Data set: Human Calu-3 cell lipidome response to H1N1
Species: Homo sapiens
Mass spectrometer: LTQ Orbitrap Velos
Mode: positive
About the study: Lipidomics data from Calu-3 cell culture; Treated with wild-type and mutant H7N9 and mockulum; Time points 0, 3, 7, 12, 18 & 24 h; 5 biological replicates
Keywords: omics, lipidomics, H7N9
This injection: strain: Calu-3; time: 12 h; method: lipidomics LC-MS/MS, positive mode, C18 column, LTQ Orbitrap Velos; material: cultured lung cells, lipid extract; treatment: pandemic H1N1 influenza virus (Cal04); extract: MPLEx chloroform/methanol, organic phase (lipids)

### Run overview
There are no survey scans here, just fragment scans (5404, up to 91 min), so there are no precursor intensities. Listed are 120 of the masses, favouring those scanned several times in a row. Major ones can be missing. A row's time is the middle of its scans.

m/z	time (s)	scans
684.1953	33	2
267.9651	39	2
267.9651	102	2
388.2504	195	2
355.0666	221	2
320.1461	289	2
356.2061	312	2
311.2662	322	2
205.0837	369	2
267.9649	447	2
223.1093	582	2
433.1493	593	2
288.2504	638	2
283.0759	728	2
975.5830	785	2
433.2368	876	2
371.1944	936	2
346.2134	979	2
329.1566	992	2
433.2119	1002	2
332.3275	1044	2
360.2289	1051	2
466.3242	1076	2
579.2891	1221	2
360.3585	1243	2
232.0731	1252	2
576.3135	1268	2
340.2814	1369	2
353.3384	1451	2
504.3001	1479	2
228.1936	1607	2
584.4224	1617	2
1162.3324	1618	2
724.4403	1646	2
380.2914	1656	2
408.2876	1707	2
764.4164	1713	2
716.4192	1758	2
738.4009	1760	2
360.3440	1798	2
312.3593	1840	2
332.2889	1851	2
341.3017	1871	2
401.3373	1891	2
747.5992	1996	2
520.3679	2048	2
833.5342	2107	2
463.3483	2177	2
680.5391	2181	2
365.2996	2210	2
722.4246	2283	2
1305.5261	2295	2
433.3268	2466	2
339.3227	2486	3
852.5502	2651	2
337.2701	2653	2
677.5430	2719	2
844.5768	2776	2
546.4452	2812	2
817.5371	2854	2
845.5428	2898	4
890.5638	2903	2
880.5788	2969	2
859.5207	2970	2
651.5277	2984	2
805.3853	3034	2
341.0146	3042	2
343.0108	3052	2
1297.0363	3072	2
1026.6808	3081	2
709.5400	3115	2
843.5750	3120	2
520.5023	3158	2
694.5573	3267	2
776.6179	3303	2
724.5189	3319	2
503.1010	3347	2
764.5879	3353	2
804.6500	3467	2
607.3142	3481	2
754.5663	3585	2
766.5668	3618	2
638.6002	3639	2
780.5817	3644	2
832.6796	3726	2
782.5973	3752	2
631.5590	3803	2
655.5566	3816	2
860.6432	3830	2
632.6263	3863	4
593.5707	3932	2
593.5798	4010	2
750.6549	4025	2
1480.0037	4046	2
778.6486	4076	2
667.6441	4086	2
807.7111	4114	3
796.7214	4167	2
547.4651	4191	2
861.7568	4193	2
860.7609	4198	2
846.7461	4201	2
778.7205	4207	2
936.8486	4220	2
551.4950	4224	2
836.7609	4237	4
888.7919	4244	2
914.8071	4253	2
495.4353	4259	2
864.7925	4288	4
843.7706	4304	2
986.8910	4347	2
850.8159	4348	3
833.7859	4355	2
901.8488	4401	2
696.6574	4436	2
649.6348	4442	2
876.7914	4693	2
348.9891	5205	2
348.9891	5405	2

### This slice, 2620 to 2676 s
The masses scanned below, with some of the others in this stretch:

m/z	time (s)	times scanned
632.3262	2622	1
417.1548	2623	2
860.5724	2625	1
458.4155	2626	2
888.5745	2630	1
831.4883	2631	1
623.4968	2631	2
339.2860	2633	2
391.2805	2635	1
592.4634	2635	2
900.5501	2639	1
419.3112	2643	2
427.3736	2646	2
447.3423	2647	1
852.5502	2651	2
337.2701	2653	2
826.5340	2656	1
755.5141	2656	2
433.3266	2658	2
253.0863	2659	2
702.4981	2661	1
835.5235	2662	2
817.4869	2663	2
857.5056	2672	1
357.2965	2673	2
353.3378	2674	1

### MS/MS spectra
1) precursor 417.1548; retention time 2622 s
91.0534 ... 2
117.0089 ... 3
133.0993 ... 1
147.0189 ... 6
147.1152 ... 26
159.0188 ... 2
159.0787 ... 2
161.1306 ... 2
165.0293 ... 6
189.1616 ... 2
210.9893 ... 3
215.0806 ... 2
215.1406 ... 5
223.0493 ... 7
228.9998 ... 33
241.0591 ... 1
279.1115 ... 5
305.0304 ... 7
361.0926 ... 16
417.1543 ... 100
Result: Tentatively CC(C)(C)c1ccc(OP2OCC3(COP(O)OC3)CO2)c(C(C)(C)C)c1 or a related isomer (C19H30O6P2, [M+H]+). (p = 0.51).
Chance of each structure for C19H30O6P2 [M+H]+:
- CC(C)(C)c1ccc(OP2OCC3(COP(O)OC3)CO2)c(C(C)(C)C)c1 0.35
- other 0.65
Peaks:
- 417.1543: C19H31O6P2+ precursor
- 361.0926: C15H23O6P2+
- 305.0304: C11H15O6P2+
- 279.1115: C15H20O3P+
- 228.9998: C5H11O6P2+
- 223.0493: C11H12O3P+
- 215.1406: C15H19O+
- 215.0806: C10H16O3P+
- 210.9893: C5H9O5P2+
- 189.1616: C14H21+
- 161.1306: C12H17+
- 159.0787: C11H11O+
- 159.0188: C6H8O3P+
- 147.1152: C11H15+
- 147.0189: C5H8O3P+
- 133.0993: C10H13+
- 91.0534: C7H7+

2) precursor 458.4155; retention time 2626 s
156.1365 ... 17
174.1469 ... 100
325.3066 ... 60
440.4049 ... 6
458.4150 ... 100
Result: Ion formula C27H56NO4+; adduct and structure open. (p = 0.99). Likely class: Fatty Acyls.
Peaks:
- 458.4150: C27H56NO4+ precursor
- 440.4049: C27H54NO3+
- 325.3066: C21H41O2+
- 174.1469: C9H20NO2+
- 156.1365: C9H18NO+

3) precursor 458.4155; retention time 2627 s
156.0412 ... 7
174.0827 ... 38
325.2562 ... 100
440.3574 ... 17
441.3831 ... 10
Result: Ion formula C27H56NO4+; adduct and structure open. This scan alone may not settle the call. Some main peaks are unassigned, so the spectrum may be mixed.

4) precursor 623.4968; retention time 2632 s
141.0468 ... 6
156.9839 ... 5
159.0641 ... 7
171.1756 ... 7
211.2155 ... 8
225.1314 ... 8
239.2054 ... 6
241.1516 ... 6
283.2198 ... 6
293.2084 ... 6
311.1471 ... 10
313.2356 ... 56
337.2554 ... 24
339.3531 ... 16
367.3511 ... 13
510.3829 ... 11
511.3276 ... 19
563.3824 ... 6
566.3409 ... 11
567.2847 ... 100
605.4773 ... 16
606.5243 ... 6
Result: Ion formula C41H67O4+; adduct and structure open. This scan alone may not settle the call. Some main peaks are unassigned, so the spectrum may be mixed.

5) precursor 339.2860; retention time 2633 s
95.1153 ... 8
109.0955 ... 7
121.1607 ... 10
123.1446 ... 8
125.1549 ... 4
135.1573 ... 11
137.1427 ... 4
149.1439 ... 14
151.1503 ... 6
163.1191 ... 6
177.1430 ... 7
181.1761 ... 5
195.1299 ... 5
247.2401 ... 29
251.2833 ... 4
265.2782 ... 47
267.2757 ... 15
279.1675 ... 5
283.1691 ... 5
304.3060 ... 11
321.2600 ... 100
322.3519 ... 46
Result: Ion formula probably C21H39O3+. May be an in-source fragment. Some main peaks are unassigned, so the spectrum may be mixed.

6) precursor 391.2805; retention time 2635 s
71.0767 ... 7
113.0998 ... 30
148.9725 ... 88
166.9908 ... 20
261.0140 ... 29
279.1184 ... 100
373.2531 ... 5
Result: Ion formula probably C24H39O4+. This scan alone may not settle the call. Some main peaks are unassigned, so the spectrum may be mixed.

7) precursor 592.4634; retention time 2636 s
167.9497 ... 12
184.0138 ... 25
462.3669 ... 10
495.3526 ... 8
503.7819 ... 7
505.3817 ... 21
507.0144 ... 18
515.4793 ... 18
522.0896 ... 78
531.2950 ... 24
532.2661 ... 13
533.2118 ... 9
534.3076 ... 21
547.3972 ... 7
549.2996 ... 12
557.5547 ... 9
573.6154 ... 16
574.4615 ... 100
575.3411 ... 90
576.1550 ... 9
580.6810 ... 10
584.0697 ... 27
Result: Ion formula C32H67NO6P+; adduct and structure open. This scan alone may not settle the call. Some main peaks are unassigned, so the spectrum may be mixed.

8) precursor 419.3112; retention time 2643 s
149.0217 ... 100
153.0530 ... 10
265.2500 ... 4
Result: Likely formula C26H42O4 ([M+H]+, ion C26H43O4+). (p = 0.83). Likely class: Benzene and substituted derivatives.
Chance of each structure for C26H42O4 [M+H]+:
- Diisononyl phthalate, CC(C)CCCCCCOC(=O)c1ccccc1C(=O)OCCCCCCC(C)C 0.12
- Dinonyl phthalate, CCCCCCCCCOC(=O)c1ccccc1C(=O)OCCCCCCCCC 0.07
- Octyl decyl phthalate, CCCCCCCCCCOC(=O)c1ccccc1C(=O)OCCCCCCCC 0.07
- 1-O-heptyl 2-O-(9-methyldecyl) benzene-1,2-dicarboxylate, CCCCCCCOC(=O)c1ccccc1C(=O)OCCCCCCCCC(C)C 0.04
- bis(2-ethylheptyl) benzene-1,2-dicarboxylate, CCCCCC(CC)COC(=O)c1ccccc1C(=O)OCC(CC)CCCCC 0.03
- other 0.67
Peaks:
- 265.2500: C18H33O+
- 153.0530: C8H9O3+
- 149.0217: C8H5O3+

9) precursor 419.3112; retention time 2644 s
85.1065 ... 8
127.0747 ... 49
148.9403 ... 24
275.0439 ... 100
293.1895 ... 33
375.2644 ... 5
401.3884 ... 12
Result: Ion formula C26H43O4+; adduct and structure open. This scan alone may not settle the call. Some main peaks are unassigned, so the spectrum may be mixed.

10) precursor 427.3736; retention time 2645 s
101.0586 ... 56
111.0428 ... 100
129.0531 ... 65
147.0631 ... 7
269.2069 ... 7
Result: Likely formula C26H50O4 ([M+H]+, ion C26H51O4+). (p = 0.99). Likely class: Fatty Acyls.
Chance of each structure for C26H50O4 [M+H]+:
- bis(8-methylnonyl) hexanedioate, CC(C)CCCCCCCOC(=O)CCCCC(=O)OCCCCCCCC(C)C 0.21
- didecyl hexanedioate, CCCCCCCCCCOC(=O)CCCCC(=O)OCCCCCCCCCC 0.08
- bis(5-methyl-2-propan-2-ylhexyl) hexanedioate, CC(C)CCC(COC(=O)CCCCC(=O)OCC(CCC(C)C)C(C)C)C(C)C 0.03
- other 0.68
Peaks:
- 147.0631: C6H11O4+
- 129.0531: C6H9O3+
- 111.0428: C6H7O2+
- 101.0586: C5H9O2+

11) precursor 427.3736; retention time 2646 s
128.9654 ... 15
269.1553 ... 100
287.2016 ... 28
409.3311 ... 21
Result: Ion formula C26H51O4+; adduct and structure open. This scan alone may not settle the call. Some main peaks are unassigned, so the spectrum may be mixed.

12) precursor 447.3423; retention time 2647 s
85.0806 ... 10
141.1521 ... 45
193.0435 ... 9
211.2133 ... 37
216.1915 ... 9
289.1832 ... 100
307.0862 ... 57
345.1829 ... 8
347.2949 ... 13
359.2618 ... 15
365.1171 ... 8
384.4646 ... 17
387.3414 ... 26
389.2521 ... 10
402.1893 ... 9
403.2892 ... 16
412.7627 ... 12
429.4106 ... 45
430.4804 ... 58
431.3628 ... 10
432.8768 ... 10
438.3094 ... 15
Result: Ion formula probably C28H47O4+. Some main peaks are unassigned, so the spectrum may be mixed.

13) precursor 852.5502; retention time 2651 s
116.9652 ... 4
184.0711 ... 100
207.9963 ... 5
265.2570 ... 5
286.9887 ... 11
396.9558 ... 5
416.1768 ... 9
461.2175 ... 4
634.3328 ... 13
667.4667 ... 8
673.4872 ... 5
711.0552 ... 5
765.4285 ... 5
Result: Ion formula probably C43H83NO13P+. This ion alone may not settle the call. (p = 0.58).
Peaks:
- 673.4872: C41H70O5P+
- 184.0711: C5H15NO4P+

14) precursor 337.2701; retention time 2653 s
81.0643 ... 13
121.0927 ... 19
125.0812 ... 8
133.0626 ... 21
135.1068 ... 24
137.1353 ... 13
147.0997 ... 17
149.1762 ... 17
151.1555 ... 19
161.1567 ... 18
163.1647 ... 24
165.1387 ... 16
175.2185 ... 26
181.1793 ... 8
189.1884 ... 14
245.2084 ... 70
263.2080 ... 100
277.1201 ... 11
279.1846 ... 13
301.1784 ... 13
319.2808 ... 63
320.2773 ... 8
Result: Ion formula probably C21H37O3+. This scan alone may not settle the call. Some main peaks are unassigned, so the spectrum may be mixed.

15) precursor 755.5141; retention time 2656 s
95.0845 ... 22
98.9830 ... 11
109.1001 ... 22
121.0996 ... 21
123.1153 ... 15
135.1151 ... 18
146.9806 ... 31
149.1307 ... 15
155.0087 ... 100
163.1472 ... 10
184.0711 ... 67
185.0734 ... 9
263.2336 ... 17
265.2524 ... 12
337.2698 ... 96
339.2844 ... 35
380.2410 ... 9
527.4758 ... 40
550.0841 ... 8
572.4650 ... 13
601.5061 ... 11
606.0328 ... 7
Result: By mass alone: 149.1307 C11H17+, 135.1151 C10H15+, 123.1153 C9H15+, 121.0996 C9H13+, 109.1001 C8H13+, 95.0845 C7H11+.

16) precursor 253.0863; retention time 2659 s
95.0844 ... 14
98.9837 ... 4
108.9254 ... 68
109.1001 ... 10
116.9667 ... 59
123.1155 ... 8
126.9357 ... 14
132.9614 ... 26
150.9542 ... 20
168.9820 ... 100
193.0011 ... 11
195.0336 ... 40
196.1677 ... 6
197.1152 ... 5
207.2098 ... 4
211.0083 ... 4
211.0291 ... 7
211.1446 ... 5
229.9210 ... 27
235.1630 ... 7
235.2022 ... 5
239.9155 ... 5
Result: By mass alone: 123.1155 C9H15+, 109.1001 C8H13+, 95.0844 C7H11+.

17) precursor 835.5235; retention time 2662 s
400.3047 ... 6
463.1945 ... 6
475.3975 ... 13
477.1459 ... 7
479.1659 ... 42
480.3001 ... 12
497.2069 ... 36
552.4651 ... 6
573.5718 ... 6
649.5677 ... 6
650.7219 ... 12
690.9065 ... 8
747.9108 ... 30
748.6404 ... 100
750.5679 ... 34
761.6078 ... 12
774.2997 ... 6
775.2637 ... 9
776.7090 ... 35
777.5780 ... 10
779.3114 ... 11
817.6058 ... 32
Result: Ion formula probably C43H80O13P+. This ion alone may not settle the call. Some main peaks are unassigned, so the spectrum may be mixed.

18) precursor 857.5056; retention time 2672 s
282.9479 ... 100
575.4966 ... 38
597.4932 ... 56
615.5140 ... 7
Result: Ion formula probably C43H79NaO13P+. This scan alone may not settle the call.

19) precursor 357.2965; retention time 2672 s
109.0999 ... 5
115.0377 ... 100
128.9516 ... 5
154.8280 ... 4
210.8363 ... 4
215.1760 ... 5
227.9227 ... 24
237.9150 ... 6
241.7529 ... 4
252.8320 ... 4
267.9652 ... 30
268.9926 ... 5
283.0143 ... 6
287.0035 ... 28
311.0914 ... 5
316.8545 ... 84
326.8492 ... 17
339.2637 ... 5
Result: Ion formula probably C21H41O4+.

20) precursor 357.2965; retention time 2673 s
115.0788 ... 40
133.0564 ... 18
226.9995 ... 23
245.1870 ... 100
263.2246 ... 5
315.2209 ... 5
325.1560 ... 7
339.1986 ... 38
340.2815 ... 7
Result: Ion formula probably C21H41O4+. This ion alone may not settle the call. Some main peaks are unassigned, so the spectrum may be mixed.

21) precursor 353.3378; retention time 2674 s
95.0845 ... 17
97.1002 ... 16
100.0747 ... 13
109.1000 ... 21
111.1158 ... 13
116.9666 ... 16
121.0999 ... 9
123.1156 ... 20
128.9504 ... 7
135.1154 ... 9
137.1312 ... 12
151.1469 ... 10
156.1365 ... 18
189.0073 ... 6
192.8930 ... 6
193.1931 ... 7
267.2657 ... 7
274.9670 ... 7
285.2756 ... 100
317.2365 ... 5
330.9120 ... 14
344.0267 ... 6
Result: Likely formula C23H44O2 ([M+H]+, ion C23H45O2+). (p = 0.85).
Peaks:
- 285.2756: C18H37O2+
- 267.2657: C18H35O+
- 193.1931: C14H25+
- 151.1469: C11H19+
- 137.1312: C10H17+
- 135.1154: C10H15+
- 123.1156: C9H15+
- 121.0999: C9H13+
- 111.1158: C8H15+
- 109.1000: C8H13+
- 97.1002: C7H13+
- 95.0845: C7H11+

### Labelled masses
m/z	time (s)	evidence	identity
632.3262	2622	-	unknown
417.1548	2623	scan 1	tentatively CC(C)(C)c1ccc(OP2OCC3(COP(O)OC3)CO2)c(C(C)(C)C)c1 or an isomer, C19H30O6P2 [M+H]+, usually a lab contaminant
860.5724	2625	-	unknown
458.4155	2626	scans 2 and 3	C27H56NO4+
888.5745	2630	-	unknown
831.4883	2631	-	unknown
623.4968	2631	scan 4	probably C41H67O4+ (the spectrum may be mixed)
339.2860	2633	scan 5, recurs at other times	tentatively C21H39O3+ (the spectrum may be mixed) (perhaps background, or a peak's tail)
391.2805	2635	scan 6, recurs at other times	tentatively C24H39O4+ (the spectrum may be mixed) (perhaps background, or a peak's tail)
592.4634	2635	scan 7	probably C32H67NO6P+ (the spectrum may be mixed)
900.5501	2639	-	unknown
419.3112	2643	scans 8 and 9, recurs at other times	probably C26H42O4 [M+H]+ (perhaps background, or a peak's tail)
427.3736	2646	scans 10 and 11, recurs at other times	probably C26H50O4 [M+H]+ (perhaps background, or a peak's tail)
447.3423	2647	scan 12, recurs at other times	tentatively C28H47O4+ (the spectrum may be mixed) (perhaps background, or a peak's tail)
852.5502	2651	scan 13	tentatively C43H83NO13P+
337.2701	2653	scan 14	tentatively C21H37O3+ (the spectrum may be mixed)
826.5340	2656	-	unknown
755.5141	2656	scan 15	unknown
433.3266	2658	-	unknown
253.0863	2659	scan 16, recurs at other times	unknown (perhaps background, or a peak's tail)
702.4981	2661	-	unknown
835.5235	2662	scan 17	tentatively C43H80O13P+ (the spectrum may be mixed)
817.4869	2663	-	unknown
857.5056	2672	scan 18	tentatively C43H79NaO13P+
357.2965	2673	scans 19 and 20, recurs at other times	tentatively C21H41O4+ (perhaps background, or a peak's tail)
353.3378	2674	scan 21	probably C23H44O2 [M+H]+